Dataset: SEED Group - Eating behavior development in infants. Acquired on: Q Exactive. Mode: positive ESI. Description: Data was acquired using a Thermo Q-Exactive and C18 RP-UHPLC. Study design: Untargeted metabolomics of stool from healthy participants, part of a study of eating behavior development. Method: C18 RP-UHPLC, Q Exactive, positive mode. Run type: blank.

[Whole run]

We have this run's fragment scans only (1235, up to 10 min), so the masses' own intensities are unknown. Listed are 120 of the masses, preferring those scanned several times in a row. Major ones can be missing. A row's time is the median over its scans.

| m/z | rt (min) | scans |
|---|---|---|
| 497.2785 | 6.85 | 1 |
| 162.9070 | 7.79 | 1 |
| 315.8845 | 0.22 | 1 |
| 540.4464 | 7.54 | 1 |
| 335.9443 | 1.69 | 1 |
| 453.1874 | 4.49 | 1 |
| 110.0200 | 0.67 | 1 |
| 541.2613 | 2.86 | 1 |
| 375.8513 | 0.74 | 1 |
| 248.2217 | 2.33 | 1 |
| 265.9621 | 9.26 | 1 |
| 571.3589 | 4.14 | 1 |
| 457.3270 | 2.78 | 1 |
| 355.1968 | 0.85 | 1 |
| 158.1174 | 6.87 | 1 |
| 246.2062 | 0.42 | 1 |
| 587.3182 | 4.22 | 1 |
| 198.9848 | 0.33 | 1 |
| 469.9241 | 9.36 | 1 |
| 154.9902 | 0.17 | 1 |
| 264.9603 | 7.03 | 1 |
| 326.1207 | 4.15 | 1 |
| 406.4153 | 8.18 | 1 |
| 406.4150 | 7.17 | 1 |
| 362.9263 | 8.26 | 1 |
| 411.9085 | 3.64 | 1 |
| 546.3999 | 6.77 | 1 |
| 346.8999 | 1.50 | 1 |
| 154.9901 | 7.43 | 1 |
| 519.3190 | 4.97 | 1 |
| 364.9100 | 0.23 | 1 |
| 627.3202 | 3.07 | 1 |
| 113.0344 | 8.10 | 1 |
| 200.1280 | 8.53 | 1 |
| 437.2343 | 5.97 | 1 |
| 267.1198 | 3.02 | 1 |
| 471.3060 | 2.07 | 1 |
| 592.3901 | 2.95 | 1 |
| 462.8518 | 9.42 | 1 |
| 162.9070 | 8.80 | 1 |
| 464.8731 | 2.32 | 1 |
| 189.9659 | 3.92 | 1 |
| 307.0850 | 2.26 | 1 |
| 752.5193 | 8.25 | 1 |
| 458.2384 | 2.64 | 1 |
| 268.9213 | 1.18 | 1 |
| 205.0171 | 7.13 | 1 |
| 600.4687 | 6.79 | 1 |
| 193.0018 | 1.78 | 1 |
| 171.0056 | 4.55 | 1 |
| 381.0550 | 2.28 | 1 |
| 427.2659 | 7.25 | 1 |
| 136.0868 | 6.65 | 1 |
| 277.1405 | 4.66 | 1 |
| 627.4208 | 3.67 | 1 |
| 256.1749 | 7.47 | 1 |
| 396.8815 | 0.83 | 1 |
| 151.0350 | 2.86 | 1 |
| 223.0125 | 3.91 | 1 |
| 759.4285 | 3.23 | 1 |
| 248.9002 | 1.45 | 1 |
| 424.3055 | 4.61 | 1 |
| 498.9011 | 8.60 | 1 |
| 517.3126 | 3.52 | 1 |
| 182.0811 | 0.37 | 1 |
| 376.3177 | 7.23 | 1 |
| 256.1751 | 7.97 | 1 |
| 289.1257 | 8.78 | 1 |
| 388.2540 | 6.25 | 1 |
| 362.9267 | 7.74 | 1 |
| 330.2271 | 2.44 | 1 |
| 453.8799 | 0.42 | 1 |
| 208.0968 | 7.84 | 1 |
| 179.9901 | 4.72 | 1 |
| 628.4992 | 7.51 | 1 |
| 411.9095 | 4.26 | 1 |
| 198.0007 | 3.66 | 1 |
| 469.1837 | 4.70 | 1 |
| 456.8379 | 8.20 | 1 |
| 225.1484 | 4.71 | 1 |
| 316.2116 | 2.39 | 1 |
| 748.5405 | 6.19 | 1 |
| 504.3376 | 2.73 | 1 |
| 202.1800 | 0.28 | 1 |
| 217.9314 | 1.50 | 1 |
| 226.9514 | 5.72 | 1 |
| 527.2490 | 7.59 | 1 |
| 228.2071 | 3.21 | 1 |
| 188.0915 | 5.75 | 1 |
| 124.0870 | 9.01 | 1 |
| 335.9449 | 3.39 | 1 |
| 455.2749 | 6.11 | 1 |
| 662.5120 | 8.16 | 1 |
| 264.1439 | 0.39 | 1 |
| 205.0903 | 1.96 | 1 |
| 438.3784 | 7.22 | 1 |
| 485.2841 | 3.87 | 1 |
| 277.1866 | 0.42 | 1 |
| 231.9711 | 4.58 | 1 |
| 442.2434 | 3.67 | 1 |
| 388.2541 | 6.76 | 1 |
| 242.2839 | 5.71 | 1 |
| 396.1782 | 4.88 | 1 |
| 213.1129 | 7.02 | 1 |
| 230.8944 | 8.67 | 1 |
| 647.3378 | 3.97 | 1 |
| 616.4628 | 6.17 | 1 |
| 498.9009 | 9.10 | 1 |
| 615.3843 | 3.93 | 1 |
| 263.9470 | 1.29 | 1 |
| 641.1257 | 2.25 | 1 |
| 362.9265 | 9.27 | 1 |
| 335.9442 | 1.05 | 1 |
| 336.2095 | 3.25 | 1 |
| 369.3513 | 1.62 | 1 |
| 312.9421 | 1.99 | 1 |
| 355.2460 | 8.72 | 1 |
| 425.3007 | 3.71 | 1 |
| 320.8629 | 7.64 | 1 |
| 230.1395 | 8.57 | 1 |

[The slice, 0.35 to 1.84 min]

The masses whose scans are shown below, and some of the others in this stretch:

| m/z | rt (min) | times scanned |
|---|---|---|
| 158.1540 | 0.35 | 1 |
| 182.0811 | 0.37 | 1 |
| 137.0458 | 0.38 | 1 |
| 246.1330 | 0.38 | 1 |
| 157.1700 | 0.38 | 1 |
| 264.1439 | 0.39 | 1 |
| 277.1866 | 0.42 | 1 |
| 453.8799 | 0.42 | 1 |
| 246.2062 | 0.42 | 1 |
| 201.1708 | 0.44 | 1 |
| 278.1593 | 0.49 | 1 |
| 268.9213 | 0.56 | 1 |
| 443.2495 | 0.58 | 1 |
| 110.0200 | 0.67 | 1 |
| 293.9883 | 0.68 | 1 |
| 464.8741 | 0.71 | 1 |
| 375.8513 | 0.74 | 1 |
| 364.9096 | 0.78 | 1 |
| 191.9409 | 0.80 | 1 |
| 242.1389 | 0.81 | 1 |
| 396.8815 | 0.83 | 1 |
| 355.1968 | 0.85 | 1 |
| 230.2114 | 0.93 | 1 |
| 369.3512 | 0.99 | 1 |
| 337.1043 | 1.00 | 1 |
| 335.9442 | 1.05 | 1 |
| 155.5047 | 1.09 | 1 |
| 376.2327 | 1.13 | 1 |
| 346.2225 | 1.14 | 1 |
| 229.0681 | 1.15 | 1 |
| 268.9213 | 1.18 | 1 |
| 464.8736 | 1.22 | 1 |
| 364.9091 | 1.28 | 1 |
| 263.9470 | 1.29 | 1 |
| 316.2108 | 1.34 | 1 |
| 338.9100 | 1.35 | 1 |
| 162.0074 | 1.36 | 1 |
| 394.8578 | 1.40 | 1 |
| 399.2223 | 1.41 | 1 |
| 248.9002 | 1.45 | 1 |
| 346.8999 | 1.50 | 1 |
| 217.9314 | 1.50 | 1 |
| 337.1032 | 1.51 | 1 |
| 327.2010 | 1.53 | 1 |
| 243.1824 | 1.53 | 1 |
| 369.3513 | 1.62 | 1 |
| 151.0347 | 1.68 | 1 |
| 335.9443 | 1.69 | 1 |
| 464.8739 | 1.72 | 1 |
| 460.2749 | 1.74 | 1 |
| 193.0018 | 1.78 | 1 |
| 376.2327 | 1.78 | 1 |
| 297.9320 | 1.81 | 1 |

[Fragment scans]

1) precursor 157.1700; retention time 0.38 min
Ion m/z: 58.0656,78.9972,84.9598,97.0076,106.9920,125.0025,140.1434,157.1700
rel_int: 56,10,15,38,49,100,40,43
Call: Ion formula C9H21N2+; adduct and structure open. Much of the strong signal is not assigned to this ion.

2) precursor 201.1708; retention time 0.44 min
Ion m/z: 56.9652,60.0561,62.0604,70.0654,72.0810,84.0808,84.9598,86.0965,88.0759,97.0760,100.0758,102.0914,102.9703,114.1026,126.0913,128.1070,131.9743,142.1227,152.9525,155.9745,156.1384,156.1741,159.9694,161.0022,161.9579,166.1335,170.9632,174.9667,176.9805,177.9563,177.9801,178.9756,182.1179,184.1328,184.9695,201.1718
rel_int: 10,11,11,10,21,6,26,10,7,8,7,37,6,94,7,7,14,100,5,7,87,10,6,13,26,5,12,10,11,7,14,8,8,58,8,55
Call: C9H21N4O+; most likely C9H20N4O as [M+H]+. No structure assigned.
Peaks:
- 62.0604 C2H8NO+
- 70.0654 C4H8N+
- 72.0810 C4H10N+
- 84.0808 C5H10N+
- 86.0965 C5H12N+
- 88.0759 C4H10NO+
- 97.0760 C5H9N2+
- 100.0758 C5H10NO+
- 102.0914 C5H12NO+ loss of C4H9N3
- 114.1026 C5H12N3+ loss of C4H9NO
- 126.0913 C7H12NO+ loss of C2H9N3
- 128.1070 C7H14NO+ loss of C2H7N3
- 142.1227 C8H16NO+ loss of CH5N3
- 166.1335 C9H16N3+ loss of H2O + NH3
- 201.1718 C9H21N4O+ precursor

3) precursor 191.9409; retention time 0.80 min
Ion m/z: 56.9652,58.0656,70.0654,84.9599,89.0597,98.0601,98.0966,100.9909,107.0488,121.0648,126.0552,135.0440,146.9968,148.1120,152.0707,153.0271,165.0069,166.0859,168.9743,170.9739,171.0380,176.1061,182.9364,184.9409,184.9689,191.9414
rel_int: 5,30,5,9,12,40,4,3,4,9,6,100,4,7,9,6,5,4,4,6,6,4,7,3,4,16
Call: No confident match or formula.

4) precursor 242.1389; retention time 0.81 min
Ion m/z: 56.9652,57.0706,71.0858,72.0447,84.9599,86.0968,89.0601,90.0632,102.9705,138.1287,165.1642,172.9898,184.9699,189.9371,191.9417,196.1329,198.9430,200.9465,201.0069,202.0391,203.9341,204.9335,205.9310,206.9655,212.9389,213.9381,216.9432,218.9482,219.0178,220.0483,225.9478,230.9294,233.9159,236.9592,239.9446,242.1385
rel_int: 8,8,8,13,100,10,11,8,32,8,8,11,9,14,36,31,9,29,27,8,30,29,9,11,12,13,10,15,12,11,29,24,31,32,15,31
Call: Ion formula probably C12H20NO4+. This scan alone may not settle the call. Much of the strong signal is not assigned to this ion.

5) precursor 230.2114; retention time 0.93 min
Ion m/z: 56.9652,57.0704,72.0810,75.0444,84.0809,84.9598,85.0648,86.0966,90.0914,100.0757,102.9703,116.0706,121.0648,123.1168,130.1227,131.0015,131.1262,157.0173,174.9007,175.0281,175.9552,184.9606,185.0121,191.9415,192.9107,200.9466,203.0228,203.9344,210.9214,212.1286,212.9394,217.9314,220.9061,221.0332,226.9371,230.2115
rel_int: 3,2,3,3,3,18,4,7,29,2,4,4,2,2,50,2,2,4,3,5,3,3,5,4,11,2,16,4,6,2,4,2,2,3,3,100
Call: C13H28NO2+; most likely C13H27NO2 as [M+H]+. No structure assigned.
Peaks:
- 57.0704 C4H9+
- 72.0810 C4H10N+
- 75.0444 C3H7O2+
- 84.0809 C5H10N+
- 85.0648 C5H9O+
- 86.0966 C5H12N+
- 90.0914 C4H12NO+
- 100.0757 C5H10NO+
- 116.0706 C5H10NO2+
- 130.1227 C7H16NO+
- 230.2115 C13H28NO2+ precursor

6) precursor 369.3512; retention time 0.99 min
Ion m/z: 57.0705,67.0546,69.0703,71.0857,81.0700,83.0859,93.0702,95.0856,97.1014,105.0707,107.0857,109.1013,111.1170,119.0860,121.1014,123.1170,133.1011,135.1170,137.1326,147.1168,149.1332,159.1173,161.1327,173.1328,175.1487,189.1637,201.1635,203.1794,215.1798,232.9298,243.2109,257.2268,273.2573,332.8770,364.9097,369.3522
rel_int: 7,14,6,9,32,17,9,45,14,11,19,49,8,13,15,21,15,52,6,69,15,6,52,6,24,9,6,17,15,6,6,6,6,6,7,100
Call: Ion formula C27H45+; adduct and structure open. Class: Steroids and steroid derivatives.
Peaks:
- 57.0705 C4H9+
- 67.0546 C5H7+
- 69.0703 C5H9+
- 71.0857 C5H11+
- 81.0700 C6H9+
- 83.0859 C6H11+
- 93.0702 C7H9+
- 95.0856 C7H11+
- 97.1014 C7H13+
- 105.0707 C8H9+
- 107.0857 C8H11+
- 109.1013 C8H13+
- 111.1170 C8H15+
- 119.0860 C9H11+
- 121.1014 C9H13+
- 123.1170 C9H15+
- 133.1011 C10H13+
- 135.1170 C10H15+
- 137.1326 C10H17+
- 147.1168 C11H15+
- 149.1332 C11H17+
- 159.1173 C12H15+
- 161.1327 C12H17+
- 173.1328 C13H17+
- 175.1487 C13H19+
- 189.1637 C14H21+
- 201.1635 C15H21+
- 203.1794 C15H23+
- 215.1798 C16H23+
- 243.2109 C18H27+
- 257.2268 C19H29+
- 273.2573 C20H33+ loss of C7H12
- 369.3522 C27H45+ precursor

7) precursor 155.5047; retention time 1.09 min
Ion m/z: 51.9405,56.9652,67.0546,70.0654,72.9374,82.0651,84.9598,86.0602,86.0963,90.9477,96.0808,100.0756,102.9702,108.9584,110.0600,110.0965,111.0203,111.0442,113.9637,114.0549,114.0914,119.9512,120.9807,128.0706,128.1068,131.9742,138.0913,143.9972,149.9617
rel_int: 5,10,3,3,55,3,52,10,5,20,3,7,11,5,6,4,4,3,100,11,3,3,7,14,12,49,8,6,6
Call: Reads as inorganic or metal-containing ion.

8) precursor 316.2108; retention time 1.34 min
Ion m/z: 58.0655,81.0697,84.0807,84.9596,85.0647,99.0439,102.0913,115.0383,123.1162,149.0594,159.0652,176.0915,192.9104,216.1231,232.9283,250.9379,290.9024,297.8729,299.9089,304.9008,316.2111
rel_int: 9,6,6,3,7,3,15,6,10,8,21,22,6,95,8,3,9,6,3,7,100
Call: Tentatively COC(=O)CCC(=O)OCCN1C(C)(C)CC(O)CC1(C)C (C16H29NO5, [M+H]+).
Candidates for C16H29NO5 [M+H]+, with the chance of each:
- COC(=O)CCC(=O)OCCN1C(C)(C)CC(O)CC1(C)C (0.62)
- C=C(CC(=O)OC)OOCCN1C(C)(C)CC(O)CC1(C)C (0.06)
- COC(=O)CCC(=O)OCCN1C(C)(C)CCC(O)C1(C)C (0.03)
- not listed (0.29)
Peaks:
- 58.0655 C3H8N+
- 81.0697 C6H9+
- 84.0807 C5H10N+
- 85.0647 C5H9O+
- 102.0913 C5H12NO+
- 115.0383 C5H7O3+
- 123.1162 C9H15+
- 149.0594 C9H9O2+
- 159.0652 C7H11O4+
- 176.0915 C7H14NO4+
- 216.1231 C10H18NO4+
- 316.2111 C16H30NO5+ precursor

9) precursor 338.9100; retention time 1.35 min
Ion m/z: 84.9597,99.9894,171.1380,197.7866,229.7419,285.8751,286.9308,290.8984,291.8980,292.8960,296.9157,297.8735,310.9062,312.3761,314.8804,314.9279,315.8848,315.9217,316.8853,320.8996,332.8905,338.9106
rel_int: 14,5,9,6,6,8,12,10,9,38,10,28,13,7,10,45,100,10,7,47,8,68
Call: Reads as inorganic or metal-containing ion.

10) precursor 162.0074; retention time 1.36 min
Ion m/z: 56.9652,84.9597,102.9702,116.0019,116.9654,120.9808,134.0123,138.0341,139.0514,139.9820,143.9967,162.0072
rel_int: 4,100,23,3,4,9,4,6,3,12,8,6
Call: Reads as metal adduct ion.

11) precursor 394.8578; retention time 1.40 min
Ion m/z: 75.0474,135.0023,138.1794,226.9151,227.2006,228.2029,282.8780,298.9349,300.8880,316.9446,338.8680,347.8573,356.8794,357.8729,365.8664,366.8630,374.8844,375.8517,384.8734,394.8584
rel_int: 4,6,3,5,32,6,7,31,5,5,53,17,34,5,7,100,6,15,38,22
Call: Reads as inorganic or metal-containing ion.

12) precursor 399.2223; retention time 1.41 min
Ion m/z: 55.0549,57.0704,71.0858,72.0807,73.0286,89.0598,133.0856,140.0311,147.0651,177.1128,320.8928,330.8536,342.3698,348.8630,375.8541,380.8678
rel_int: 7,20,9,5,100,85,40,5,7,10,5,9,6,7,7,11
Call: C17H35O10+; most likely C17H34O10 as [M+H]+. No structure assigned.
Candidates for C17H34O10 [M+H]+, with the chance of each:
- O=COCCOCCOCCOCCOCCOCCOCCOCCO (in silico) (0.17)
- O=C(O)CCOCCOCCOCCOCCOCCOCCOCCO (0.15)
- not listed (0.68)
Peaks:
- 55.0549 C4H7+
- 57.0704 C4H9+
- 71.0858 C5H11+
- 73.0286 C3H5O2+
- 89.0598 C4H9O2+
- 133.0856 C6H13O3+
- 147.0651 C6H11O4+
- 177.1128 C8H17O4+

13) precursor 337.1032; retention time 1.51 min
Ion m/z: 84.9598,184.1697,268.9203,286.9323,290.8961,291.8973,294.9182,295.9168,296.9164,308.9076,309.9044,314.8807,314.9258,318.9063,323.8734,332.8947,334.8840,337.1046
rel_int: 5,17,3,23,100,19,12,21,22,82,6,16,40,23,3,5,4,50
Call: Ion formula probably C18H18NaO5+. This ion alone may not settle the call. Much of the strong signal is not assigned to this ion.

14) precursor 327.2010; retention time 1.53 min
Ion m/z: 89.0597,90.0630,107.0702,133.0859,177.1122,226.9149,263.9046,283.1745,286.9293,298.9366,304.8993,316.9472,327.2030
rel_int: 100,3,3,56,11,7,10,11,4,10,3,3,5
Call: C14H30O8, seen as [M+H]+; assigned to heptaethylene glycol, OCCOCCOCCOCCOCCOCCOCCO. Class: Organooxygen compounds.
Candidates for C14H30O8 [M+H]+, with the chance of each:
- heptaethylene glycol, OCCOCCOCCOCCOCCOCCOCCO (0.96)
- not listed (0.04)
Peaks:
- 89.0597 C4H9O2+
- 133.0859 C6H13O3+
- 177.1122 C8H17O4+
- 283.1745 C12H27O7+ loss of C2H4O
- 327.2030 C14H31O8+ precursor

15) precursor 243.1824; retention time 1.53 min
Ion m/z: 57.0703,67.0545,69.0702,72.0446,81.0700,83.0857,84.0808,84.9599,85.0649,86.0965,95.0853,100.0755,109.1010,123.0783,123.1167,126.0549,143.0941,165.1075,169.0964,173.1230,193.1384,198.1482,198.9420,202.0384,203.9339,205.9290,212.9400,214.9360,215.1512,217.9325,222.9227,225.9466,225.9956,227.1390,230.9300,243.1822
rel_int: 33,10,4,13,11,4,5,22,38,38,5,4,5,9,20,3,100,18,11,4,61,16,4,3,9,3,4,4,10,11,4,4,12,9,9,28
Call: Losses from the precursor: C2H4 to 215.1512. Fragments with one fitting formula: 123.1167 C9H15+, 109.1010 C8H13+, 86.0965 C5H12N+, 81.0700 C6H9+, 72.0446 C3H6NO+, 67.0545 C5H7+, 57.0703 C4H9+. Often a marker: 86.0965 (leucine or isoleucine immonium); isomers are possible.

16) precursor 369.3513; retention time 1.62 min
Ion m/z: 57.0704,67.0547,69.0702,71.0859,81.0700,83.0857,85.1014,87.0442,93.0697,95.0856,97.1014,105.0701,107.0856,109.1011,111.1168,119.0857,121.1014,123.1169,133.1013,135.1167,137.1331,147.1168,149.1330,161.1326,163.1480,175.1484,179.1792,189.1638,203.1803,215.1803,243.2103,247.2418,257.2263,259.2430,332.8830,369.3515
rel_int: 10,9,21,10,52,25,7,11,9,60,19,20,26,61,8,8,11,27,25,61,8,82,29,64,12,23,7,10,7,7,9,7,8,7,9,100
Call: Ion formula C27H45+; adduct and structure open. Class: Steroids and steroid derivatives.
Peaks:
- 57.0704 C4H9+
- 67.0547 C5H7+
- 69.0702 C5H9+
- 71.0859 C5H11+
- 81.0700 C6H9+
- 83.0857 C6H11+
- 85.1014 C6H13+
- 93.0697 C7H9+
- 95.0856 C7H11+
- 97.1014 C7H13+
- 105.0701 C8H9+
- 107.0856 C8H11+
- 109.1011 C8H13+
- 111.1168 C8H15+
- 119.0857 C9H11+
- 121.1014 C9H13+
- 123.1169 C9H15+
- 133.1013 C10H13+
- 135.1167 C10H15+
- 137.1331 C10H17+
- 147.1168 C11H15+
- 149.1330 C11H17+
- 161.1326 C12H17+
- 163.1480 C12H19+
- 175.1484 C13H19+
- 179.1792 C13H23+
- 189.1638 C14H21+
- 203.1803 C15H23+
- 215.1803 C16H23+
- 243.2103 C18H27+
- 247.2418 C18H31+
- 257.2263 C19H29+
- 259.2430 C19H31+
- 369.3515 C27H45+ precursor

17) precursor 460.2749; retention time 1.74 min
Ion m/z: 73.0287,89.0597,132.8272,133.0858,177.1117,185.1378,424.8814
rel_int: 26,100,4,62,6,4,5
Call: C19H42NO11+; most likely C19H38O11 as [M+NH4]+. No structure assigned. Class: Carboxylic acids and derivatives.
Candidates for C19H38O11 [M+NH4]+, with the chance of each:
- O=COCCOCCOCCOCCOCCOCCOCCOCCOCCO (in silico) (0.21)
- not listed (0.79)
Peaks:
- 73.0287 C3H5O2+
- 89.0597 C4H9O2+
- 133.0858 C6H13O3+
- 177.1117 C8H17O4+

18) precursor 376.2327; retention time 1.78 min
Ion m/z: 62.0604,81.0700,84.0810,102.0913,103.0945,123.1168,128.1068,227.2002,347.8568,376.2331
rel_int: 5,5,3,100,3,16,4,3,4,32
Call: Ion formula probably C18H34NO7+.
Peaks:
- 62.0604 C2H8NO+
- 81.0700 C6H9+
- 102.0913 C5H12NO+
- 123.1168 C9H15+
- 376.2331 C18H34NO7+ precursor

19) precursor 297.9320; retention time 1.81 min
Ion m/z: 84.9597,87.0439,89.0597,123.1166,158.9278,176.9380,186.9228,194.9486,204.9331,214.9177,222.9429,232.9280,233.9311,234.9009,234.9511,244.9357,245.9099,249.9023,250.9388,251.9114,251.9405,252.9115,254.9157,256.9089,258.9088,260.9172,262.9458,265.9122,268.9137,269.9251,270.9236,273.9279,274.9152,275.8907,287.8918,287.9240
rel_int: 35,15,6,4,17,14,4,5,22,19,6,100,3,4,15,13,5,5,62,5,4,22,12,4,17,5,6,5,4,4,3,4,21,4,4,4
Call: Reads as inorganic or metal-containing ion.

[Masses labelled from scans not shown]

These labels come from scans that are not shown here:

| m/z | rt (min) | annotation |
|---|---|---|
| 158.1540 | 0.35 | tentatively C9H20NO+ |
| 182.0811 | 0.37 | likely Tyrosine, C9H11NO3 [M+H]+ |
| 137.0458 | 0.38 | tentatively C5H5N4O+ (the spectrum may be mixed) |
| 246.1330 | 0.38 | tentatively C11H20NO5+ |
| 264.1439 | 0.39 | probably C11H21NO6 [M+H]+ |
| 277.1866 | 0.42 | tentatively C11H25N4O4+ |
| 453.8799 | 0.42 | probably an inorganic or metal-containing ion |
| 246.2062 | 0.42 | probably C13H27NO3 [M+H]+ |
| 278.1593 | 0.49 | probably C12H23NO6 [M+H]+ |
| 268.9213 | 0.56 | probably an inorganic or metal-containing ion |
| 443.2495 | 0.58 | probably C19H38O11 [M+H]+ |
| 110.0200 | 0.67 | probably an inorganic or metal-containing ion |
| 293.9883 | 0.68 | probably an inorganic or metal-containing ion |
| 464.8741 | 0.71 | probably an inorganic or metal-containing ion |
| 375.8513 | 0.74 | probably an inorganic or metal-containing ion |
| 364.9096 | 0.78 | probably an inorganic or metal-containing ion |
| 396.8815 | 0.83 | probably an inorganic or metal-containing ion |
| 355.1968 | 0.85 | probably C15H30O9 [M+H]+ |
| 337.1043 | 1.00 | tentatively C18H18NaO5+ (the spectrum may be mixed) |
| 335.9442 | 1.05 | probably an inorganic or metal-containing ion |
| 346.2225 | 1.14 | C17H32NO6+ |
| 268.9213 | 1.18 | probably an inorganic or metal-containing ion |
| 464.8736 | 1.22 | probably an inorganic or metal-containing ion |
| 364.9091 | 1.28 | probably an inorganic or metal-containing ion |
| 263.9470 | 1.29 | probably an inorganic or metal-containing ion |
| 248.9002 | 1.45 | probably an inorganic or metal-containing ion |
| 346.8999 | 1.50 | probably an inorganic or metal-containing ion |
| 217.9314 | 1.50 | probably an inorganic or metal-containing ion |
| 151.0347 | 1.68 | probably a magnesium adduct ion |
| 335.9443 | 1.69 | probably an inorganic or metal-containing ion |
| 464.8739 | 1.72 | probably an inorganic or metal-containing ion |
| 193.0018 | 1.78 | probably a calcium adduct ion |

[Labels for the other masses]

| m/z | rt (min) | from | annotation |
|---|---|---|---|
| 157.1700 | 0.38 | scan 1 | probably C9H21N2+ (the spectrum may be mixed) |
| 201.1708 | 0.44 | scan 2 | probably C9H20N4O [M+H]+ |
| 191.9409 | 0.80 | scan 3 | unassigned |
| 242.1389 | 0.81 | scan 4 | tentatively C12H20NO4+ (the spectrum may be mixed) |
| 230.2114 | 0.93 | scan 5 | probably C13H27NO2 [M+H]+ |
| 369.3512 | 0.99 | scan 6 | C27H45+ |
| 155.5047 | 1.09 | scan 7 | probably an inorganic or metal-containing ion |
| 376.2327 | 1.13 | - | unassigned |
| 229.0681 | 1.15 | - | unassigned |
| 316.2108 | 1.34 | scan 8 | tentatively COC(=O)CCC(=O)OCCN1C(C)(C)CC(O)CC1(C)C, C16H29NO5 [M+H]+, usually a lab contaminant |
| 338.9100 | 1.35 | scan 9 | probably an inorganic or metal-containing ion |
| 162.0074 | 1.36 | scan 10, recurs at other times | probably a metal adduct ion (perhaps background, or a peak's tail) |
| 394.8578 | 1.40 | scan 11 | probably an inorganic or metal-containing ion |
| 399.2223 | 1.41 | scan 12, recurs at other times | probably C17H34O10 [M+H]+ (perhaps background, or a peak's tail) |
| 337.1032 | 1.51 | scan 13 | tentatively C18H18NaO5+ (the spectrum may be mixed) |
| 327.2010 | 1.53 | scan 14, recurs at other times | heptaethylene glycol, C14H30O8 [M+H]+, usually a lab contaminant (perhaps background, or a peak's tail) |
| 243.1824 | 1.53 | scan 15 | unassigned |
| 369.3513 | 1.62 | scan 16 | C27H45+ |
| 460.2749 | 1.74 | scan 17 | probably C19H38O11 [M+NH4]+ |
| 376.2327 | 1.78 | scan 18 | tentatively C18H34NO7+ |
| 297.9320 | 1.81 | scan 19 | probably an inorganic or metal-containing ion |